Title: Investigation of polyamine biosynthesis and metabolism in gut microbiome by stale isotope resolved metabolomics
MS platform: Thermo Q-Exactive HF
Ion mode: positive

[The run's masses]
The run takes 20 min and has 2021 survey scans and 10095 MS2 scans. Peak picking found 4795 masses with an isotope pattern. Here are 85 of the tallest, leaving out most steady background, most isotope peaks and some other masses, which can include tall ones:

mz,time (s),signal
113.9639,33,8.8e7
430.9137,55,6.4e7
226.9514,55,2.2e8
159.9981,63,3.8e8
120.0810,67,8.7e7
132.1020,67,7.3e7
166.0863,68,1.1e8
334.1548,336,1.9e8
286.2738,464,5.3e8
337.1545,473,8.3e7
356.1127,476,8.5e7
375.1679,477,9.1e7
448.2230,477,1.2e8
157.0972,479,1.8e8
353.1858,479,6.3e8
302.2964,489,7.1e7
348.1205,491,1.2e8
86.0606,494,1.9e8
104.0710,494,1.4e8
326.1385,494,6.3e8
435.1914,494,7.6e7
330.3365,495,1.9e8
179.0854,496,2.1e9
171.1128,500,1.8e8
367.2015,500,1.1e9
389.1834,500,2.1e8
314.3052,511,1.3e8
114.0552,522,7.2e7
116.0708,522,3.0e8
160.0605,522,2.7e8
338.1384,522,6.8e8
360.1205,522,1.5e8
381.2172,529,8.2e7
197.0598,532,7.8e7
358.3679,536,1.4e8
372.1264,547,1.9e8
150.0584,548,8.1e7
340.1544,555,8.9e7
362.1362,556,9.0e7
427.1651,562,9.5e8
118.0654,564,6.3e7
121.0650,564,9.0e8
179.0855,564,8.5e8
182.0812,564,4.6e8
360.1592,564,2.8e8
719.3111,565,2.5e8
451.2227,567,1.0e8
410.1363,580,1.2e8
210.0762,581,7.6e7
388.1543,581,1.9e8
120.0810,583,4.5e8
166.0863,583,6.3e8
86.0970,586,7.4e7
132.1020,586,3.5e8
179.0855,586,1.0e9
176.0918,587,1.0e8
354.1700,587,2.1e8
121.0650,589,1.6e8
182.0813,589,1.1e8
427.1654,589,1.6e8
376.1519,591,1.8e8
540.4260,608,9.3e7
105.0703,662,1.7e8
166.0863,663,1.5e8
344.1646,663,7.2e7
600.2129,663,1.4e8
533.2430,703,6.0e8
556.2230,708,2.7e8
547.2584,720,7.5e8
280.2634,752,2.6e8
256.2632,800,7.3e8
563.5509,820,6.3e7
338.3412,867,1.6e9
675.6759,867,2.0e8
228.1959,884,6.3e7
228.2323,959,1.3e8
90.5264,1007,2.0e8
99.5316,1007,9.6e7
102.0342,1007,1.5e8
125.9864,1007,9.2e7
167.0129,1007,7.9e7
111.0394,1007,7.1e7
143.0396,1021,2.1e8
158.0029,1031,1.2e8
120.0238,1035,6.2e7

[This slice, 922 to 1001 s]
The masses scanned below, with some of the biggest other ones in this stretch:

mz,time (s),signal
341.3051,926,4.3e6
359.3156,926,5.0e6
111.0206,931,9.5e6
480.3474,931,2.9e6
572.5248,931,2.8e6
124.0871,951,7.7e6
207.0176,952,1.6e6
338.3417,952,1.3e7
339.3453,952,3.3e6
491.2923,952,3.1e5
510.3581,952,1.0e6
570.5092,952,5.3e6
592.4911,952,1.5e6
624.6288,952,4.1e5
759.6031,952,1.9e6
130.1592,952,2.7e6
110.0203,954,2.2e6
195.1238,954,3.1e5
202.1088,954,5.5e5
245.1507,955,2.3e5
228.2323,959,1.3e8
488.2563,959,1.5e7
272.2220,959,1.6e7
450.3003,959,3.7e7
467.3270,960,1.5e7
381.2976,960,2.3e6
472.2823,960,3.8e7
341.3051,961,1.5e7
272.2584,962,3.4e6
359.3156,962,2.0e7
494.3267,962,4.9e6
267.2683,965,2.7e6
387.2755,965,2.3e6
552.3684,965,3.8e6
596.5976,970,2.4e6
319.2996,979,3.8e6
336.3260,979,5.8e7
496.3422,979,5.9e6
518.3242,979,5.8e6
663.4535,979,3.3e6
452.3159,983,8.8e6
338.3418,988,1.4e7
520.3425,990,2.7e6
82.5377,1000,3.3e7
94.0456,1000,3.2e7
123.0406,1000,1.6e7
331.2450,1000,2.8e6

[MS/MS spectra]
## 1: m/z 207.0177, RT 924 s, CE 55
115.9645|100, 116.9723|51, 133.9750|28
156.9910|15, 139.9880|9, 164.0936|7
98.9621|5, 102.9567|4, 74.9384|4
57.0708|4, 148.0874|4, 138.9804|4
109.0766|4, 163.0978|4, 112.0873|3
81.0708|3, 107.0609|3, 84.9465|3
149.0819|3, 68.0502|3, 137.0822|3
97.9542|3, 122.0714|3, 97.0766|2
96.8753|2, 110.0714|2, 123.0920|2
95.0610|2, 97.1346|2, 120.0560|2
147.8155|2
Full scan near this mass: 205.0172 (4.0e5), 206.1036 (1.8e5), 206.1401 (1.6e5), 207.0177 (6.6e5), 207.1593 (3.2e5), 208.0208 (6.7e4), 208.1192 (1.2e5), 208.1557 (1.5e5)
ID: Reads as inorganic or metal-containing ion.

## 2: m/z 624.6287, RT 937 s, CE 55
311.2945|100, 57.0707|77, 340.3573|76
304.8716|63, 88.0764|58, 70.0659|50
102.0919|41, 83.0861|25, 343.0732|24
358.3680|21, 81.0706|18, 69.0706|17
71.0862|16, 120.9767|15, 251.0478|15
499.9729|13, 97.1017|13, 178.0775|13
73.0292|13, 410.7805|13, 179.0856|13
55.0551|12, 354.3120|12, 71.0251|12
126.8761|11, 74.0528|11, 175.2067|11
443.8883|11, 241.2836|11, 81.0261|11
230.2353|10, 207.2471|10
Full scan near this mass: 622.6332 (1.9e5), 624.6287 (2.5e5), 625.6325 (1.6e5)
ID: Ion formula probably C40H82NO3+.

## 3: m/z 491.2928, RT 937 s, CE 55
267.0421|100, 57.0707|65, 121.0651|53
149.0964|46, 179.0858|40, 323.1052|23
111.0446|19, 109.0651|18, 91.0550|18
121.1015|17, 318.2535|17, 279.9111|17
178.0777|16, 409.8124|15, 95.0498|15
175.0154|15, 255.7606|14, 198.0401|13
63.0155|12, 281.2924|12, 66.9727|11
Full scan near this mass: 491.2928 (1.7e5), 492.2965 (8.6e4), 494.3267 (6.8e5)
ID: Ion C28H44O5P+, likely [M+H]+ of C28H43O5P; structure open.
Annotated peaks: 57.0707 C4H9+; 91.0550 C7H7+; 95.0498 C6H7O+; 109.0651 C7H9O+; 111.0446 C6H7O2+; 121.0651 C8H9O+; 121.1015 C9H13+; 149.0964 C10H13O+; 175.0154 C6H8O4P+; 178.0777 C14H10+•; 179.0858 C14H11+; 267.0421 C12H12O5P+; 323.1052 C16H20O5P+

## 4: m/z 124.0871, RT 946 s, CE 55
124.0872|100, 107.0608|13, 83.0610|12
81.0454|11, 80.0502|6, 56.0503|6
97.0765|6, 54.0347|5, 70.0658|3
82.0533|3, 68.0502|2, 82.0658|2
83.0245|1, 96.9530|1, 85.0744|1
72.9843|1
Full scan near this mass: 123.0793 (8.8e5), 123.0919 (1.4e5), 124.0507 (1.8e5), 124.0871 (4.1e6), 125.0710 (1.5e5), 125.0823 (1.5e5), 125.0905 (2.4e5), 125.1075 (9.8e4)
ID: Ion formula C6H10N3+; adduct and structure open.
Annotated peaks: 54.0347 C3H4N+; 56.0503 C3H6N+; 68.0502 C4H6N+; 70.0658 C4H8N+; 80.0502 C5H6N+; 81.0454 C4H5N2+; 82.0658 C5H8N+; 83.0610 C4H7N2+; 97.0765 C5H9N2+; 107.0608 C6H7N2+; 124.0872 C6H10N3+ (precursor)

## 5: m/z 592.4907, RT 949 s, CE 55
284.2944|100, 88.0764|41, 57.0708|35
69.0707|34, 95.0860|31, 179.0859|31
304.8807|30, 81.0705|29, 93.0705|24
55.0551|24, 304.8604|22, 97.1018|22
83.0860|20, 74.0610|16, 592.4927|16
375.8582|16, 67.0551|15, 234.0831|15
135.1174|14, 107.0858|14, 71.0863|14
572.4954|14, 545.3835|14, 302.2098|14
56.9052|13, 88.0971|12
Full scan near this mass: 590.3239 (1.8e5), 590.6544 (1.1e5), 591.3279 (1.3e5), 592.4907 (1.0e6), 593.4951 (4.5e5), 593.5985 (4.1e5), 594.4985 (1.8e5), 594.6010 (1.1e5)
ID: Ion formula C34H67NNaO5+; adduct and structure open. This ion alone may not settle the call.
Annotated peaks: 55.0551 C4H7+; 57.0708 C4H9+; 67.0551 C5H7+; 69.0707 C5H9+; 71.0863 C5H11+; 74.0610 C3H8NO+; 81.0705 C6H9+; 83.0860 C6H11+; 88.0764 C4H10NO+; 93.0705 C7H9+; 95.0860 C7H11+; 97.1018 C7H13+; 107.0858 C8H11+; 135.1174 C10H15+; 592.4927 C34H67NNaO5+ (precursor)

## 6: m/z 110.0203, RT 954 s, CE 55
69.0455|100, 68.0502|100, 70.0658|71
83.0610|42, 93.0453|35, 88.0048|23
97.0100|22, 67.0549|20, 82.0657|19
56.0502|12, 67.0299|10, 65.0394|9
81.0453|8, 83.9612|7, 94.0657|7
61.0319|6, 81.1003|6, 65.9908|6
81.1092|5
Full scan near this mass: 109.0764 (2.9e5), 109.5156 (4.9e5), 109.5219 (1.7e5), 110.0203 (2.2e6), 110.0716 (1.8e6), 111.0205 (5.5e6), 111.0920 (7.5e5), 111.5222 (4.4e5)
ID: Unassigned. The spectrum may be mixed.

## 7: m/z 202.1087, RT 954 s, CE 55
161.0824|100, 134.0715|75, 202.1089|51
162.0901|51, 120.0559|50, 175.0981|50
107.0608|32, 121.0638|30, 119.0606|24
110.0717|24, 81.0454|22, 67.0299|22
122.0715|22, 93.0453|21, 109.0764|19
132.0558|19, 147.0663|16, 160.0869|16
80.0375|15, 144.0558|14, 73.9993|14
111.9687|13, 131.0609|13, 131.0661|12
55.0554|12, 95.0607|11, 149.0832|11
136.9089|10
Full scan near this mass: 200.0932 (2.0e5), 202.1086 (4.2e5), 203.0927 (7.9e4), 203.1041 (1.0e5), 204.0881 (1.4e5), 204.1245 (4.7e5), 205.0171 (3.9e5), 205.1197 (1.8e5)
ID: Ion formula C10H12N5+; adduct and structure open.
Annotated peaks: 55.0554 C4H7+; 67.0299 C3H3N2+; 80.0375 C4H4N2+•; 81.0454 C4H5N2+; 93.0453 C5H5N2+; 95.0607 C5H7N2+; 107.0608 C6H7N2+; 109.0764 C6H9N2+; 110.0717 C5H8N3+; 119.0606 C7H7N2+; 120.0559 C6H6N3+; 121.0638 C6H7N3+•; 122.0715 C6H8N3+; 131.0609 C8H7N2+; 132.0558 C7H6N3+; 134.0715 C7H8N3+; 144.0558 C8H6N3+; 147.0663 C7H7N4+; 149.0832 C7H9N4+; 160.0869 C9H10N3+; 161.0824 C8H9N4+; 162.0901 C8H10N4+•; 175.0981 C9H11N4+; 202.1089 C10H12N5+ (precursor)

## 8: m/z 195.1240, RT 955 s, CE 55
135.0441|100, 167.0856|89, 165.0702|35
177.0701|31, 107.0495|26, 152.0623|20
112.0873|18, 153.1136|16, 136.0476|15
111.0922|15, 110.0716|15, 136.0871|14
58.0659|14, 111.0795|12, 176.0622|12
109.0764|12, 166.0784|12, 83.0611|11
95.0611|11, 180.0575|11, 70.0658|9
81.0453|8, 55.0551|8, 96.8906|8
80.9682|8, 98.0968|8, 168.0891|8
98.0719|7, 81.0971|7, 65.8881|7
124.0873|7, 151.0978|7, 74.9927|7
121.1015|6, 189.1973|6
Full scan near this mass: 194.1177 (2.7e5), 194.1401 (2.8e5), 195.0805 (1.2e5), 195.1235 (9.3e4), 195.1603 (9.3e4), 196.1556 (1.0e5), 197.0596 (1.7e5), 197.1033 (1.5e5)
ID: Small ions: 124.0873 C6H10N3+, 121.1015 C9H13+, 112.0873 C5H10N3+, 111.0922 C6H11N2+, 110.0716 C5H8N3+, 109.0764 C6H9N2+, 98.0968 C6H12N+, 98.0719 C4H8N3+, 95.0611 C5H7N2+, 83.0611 C4H7N2+, 81.0453 C4H5N2+, 70.0658 C4H8N+. Commonly read as 110.0716 (histidine immonium), though other structures fit. The spectrum may be mixed.

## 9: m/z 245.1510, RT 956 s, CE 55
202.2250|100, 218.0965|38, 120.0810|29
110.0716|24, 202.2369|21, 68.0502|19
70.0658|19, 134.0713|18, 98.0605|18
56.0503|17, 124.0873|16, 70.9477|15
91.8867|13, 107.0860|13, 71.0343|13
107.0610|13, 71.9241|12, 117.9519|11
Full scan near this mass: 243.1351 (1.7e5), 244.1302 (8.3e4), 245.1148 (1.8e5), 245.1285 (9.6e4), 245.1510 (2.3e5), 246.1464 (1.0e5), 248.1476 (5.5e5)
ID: Small ions: 124.0873 C6H10N3+, 110.0716 C5H8N3+, 107.0860 C8H11+, 98.0605 C5H8NO+, 70.0658 C4H8N+, 68.0502 C4H6N+. Commonly read as 110.0716 (histidine immonium), 70.0658 (proline immonium), though other structures fit. The spectrum may be mixed.

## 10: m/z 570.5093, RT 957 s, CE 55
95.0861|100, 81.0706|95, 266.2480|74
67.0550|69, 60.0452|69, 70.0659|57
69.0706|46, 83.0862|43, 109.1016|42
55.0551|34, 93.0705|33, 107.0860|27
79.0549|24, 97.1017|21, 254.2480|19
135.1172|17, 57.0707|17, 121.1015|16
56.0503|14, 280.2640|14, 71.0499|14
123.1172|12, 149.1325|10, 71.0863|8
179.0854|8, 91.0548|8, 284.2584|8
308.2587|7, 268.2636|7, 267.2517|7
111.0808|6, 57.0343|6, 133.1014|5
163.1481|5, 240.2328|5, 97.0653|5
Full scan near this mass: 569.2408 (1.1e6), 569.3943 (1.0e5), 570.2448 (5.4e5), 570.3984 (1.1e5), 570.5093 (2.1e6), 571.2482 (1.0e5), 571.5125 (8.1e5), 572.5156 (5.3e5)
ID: Probably Cer 34:1;O4, C34H67NO5, as [M+H]+.
Annotated peaks: 55.0551 C4H7+; 56.0503 C3H6N+; 57.0343 C3H5O+; 57.0707 C4H9+; 60.0452 C2H6NO+; 67.0550 C5H7+; 69.0706 C5H9+; 70.0659 C4H8N+; 71.0499 C4H7O+; 71.0863 C5H11+; 79.0549 C6H7+; 81.0706 C6H9+; 83.0862 C6H11+; 91.0548 C7H7+; 93.0705 C7H9+; 95.0861 C7H11+; 97.0653 C6H9O+; 97.1017 C7H13+; 107.0860 C8H11+; 109.1016 C8H13+; 111.0808 C7H11O+; 121.1015 C9H13+; 123.1172 C9H15+; 133.1014 C10H13+; 135.1172 C10H15+; 149.1325 C11H17+; 163.1481 C12H19+; 240.2328 C15H30NO+; 254.2480 C16H32NO+; 280.2640 C18H34NO+

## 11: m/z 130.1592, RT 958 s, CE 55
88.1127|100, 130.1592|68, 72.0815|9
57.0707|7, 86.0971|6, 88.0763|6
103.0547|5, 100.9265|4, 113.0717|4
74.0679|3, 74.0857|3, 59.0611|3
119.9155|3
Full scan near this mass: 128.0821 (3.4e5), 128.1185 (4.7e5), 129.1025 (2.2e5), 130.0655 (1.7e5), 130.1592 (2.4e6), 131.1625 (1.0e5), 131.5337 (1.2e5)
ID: Ion formula C8H20N+; adduct and structure open.
Annotated peaks: 57.0707 C4H9+; 72.0815 C4H10N+; 86.0971 C5H12N+; 88.1127 C5H14N+; 130.1592 C8H20N+ (precursor)

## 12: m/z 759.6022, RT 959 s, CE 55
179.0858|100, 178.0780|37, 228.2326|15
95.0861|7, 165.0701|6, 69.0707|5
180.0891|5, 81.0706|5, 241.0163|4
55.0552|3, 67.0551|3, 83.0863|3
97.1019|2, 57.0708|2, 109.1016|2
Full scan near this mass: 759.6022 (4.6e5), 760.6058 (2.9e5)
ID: Small ions: 95.0861 C7H11+, 69.0707 C5H9+.

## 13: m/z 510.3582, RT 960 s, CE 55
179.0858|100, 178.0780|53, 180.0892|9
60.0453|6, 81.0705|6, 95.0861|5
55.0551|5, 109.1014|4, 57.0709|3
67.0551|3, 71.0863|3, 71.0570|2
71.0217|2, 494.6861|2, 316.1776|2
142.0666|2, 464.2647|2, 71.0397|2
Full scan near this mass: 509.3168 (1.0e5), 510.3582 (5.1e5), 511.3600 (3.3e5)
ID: Ion formula probably C32H48NO4+. Likely class: Fluorenes.
Annotated peaks: 55.0551 C4H7+; 60.0453 C2H6NO+; 81.0705 C6H9+; 95.0861 C7H11+; 109.1014 C8H13+; 178.0780 C14H10+•; 179.0858 C14H11+

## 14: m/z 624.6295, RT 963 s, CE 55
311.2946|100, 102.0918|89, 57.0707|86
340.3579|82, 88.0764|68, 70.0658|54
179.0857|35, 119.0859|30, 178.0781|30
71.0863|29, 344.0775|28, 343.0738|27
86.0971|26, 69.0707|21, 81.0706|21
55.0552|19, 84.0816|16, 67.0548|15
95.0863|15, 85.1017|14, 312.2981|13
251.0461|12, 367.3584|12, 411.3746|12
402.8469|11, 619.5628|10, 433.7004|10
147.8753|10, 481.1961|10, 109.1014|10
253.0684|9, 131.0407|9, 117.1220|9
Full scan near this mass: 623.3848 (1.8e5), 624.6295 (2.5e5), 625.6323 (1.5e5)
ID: Ion formula C40H82NO3+; adduct and structure open.
Structure candidates for C40H81NO3 [M+H]+, most likely first: 2-[2-hydroxyethyl(octadecyl)amino]ethyl octadecanoate, CCCCCCCCCCCCCCCCCCN(CCO)CCOC(=O)CCCCCCCCCCCCCCCCC (0.48); not listed (0.52)
Annotated peaks: 55.0552 C4H7+; 57.0707 C4H9+; 67.0548 C5H7+; 69.0707 C5H9+; 70.0658 C4H8N+; 71.0863 C5H11+; 81.0706 C6H9+; 84.0816 C5H10N+; 85.1017 C6H13+; 86.0971 C5H12N+; 88.0764 C4H10NO+; 95.0863 C7H11+; 102.0918 C5H12NO+; 109.1014 C8H13+; 119.0859 C9H11+; 367.3584 C24H47O2+

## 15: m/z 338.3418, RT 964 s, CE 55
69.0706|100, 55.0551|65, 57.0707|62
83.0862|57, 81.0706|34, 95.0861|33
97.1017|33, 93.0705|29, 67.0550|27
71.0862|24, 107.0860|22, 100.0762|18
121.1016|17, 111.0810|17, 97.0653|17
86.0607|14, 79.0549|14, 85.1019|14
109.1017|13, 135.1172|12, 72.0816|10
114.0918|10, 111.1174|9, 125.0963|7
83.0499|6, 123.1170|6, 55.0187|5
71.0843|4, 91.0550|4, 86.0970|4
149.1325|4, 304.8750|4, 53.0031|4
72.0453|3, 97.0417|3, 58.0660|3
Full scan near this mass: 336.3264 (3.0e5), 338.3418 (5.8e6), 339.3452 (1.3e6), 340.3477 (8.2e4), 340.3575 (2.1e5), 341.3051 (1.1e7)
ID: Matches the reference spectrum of FA 22:1 amide: C22H43NO, ion [M+H]+. The chain is known only by its carbons and double bonds.
Annotated peaks: 55.0551 C4H7+; 57.0707 C4H9+; 67.0550 C5H7+; 69.0706 C5H9+; 71.0862 C5H11+; 81.0706 C6H9+; 83.0862 C6H11+; 85.1019 C6H13+; 86.0607 C4H8NO+; 93.0705 C7H9+; 95.0861 C7H11+; 97.0653 C6H9O+; 97.1017 C7H13+; 100.0762 C5H10NO+; 107.0860 C8H11+; 109.1017 C8H13+; 111.0810 C7H11O+; 111.1174 C8H15+; 114.0918 C6H12NO+; 121.1016 C9H13+; 123.1170 C9H15+; 125.0963 C8H13O+; 135.1172 C10H15+; 149.1325 C11H17+

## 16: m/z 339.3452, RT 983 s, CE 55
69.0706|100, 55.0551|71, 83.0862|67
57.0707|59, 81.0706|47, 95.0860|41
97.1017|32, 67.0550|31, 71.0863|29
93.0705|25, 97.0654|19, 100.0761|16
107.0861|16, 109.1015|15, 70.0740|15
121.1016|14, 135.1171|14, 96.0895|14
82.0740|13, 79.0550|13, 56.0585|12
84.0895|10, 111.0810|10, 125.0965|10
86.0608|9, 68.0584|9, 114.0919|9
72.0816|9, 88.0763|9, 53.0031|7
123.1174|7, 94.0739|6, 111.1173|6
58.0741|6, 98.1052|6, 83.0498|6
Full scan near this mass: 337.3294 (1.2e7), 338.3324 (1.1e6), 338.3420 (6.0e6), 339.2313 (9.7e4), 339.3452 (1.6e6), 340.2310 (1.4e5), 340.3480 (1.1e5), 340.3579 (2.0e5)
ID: Small ions: 135.1171 C10H15+, 125.0965 C8H13O+, 123.1174 C9H15+, 121.1016 C9H13+, 114.0919 C6H12NO+, 111.1173 C8H15+, 111.0810 C7H11O+, 109.1015 C8H13+, 107.0861 C8H11+, 100.0761 C5H10NO+, 97.1017 C7H13+, 97.0654 C6H9O+, 95.0860 C7H11+, 93.0705 C7H9+, 88.0763 C4H10NO+, 86.0608 C4H8NO+, 83.0862 C6H11+, 83.0498 C5H7O+, 81.0706 C6H9+, 79.0550 C6H7+, 72.0816 C4H10N+, 71.0863 C5H11+, 69.0706 C5H9+, 67.0550 C5H7+.

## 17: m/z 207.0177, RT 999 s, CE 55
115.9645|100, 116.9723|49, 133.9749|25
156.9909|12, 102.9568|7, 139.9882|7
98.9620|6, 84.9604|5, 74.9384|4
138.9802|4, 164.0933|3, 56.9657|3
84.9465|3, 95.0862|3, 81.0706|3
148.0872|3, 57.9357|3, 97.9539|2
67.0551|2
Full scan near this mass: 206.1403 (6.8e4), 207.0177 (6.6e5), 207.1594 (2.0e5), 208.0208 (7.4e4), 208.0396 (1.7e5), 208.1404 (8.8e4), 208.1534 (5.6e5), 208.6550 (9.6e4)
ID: Reads as inorganic or metal-containing ion.

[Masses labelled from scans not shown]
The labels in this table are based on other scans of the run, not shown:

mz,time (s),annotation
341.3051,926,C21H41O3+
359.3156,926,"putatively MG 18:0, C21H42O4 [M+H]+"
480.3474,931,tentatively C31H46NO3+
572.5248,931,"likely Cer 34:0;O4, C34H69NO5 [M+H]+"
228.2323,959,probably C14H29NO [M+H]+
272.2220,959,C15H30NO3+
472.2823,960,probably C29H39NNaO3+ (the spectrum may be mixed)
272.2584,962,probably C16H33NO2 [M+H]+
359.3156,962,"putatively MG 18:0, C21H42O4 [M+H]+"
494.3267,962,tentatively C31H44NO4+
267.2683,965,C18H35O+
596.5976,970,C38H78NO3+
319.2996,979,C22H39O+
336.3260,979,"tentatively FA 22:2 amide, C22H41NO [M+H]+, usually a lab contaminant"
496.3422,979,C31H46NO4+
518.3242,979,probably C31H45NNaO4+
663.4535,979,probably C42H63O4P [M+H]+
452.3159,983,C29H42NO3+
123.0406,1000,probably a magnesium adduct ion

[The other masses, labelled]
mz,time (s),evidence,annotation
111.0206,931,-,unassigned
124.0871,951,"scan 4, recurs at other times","C6H10N3+ (perhaps background, or a peak's tail)"
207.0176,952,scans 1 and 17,probably an inorganic or metal-containing ion
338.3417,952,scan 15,"putatively FA 22:1 amide, C22H43NO [M+H]+, usually a lab contaminant"
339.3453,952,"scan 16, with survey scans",probably an isotope peak of 338.3417
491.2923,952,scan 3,probably C28H43O5P [M+H]+
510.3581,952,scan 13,tentatively C32H48NO4+
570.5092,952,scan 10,"likely Cer 34:1;O4, C34H67NO5 [M+H]+"
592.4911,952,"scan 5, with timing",probably [M+Na]+ of the molecule that gives 570.5092 (likely Cer 34:1;O4)
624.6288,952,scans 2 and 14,tentatively C40H82NO3+
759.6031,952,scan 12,unassigned
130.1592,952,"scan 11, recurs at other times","C8H20N+ (perhaps background, or a peak's tail)"
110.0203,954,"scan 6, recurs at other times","unassigned (perhaps background, or a peak's tail)"
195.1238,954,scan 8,unassigned
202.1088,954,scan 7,C10H12N5+
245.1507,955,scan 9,unassigned
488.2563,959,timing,probably [M+K]+ of the molecule that gives 472.2823 (C29H39NO3)
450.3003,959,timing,probably [M+H]+ of the molecule that gives 472.2823 (C29H39NO3)
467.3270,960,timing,probably [M+NH4]+ of the molecule that gives 472.2823 (C29H39NO3)
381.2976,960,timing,probably [M+Na]+ of the molecule that gives 359.3156 (putatively MG 18:0)
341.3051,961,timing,probably [M+H-H2O]+ of the molecule that gives 359.3156 (putatively MG 18:0)
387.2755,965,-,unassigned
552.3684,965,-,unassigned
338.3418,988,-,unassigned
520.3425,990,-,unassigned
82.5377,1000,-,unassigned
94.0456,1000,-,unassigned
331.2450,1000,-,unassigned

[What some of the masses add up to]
- At 952 s, 2 masses probably come from one molecule, likely Cer 34:1;O4 (C34H67NO5): 570.5092 [M+H]+ and 592.4911 [M+Na]+.
- At 960 s, 4 masses probably come from one molecule, C29H39NO3: 472.2823 [M+Na]+, 450.3003 [M+H]+, 467.3270 [M+NH4]+ and 488.2563 [M+K]+.
- At 962 s, 3 masses probably come from one molecule, putatively MG 18:0 (C21H42O4): 359.3156 [M+H]+, 381.2976 [M+Na]+ and 341.3051 [M+H-H2O]+.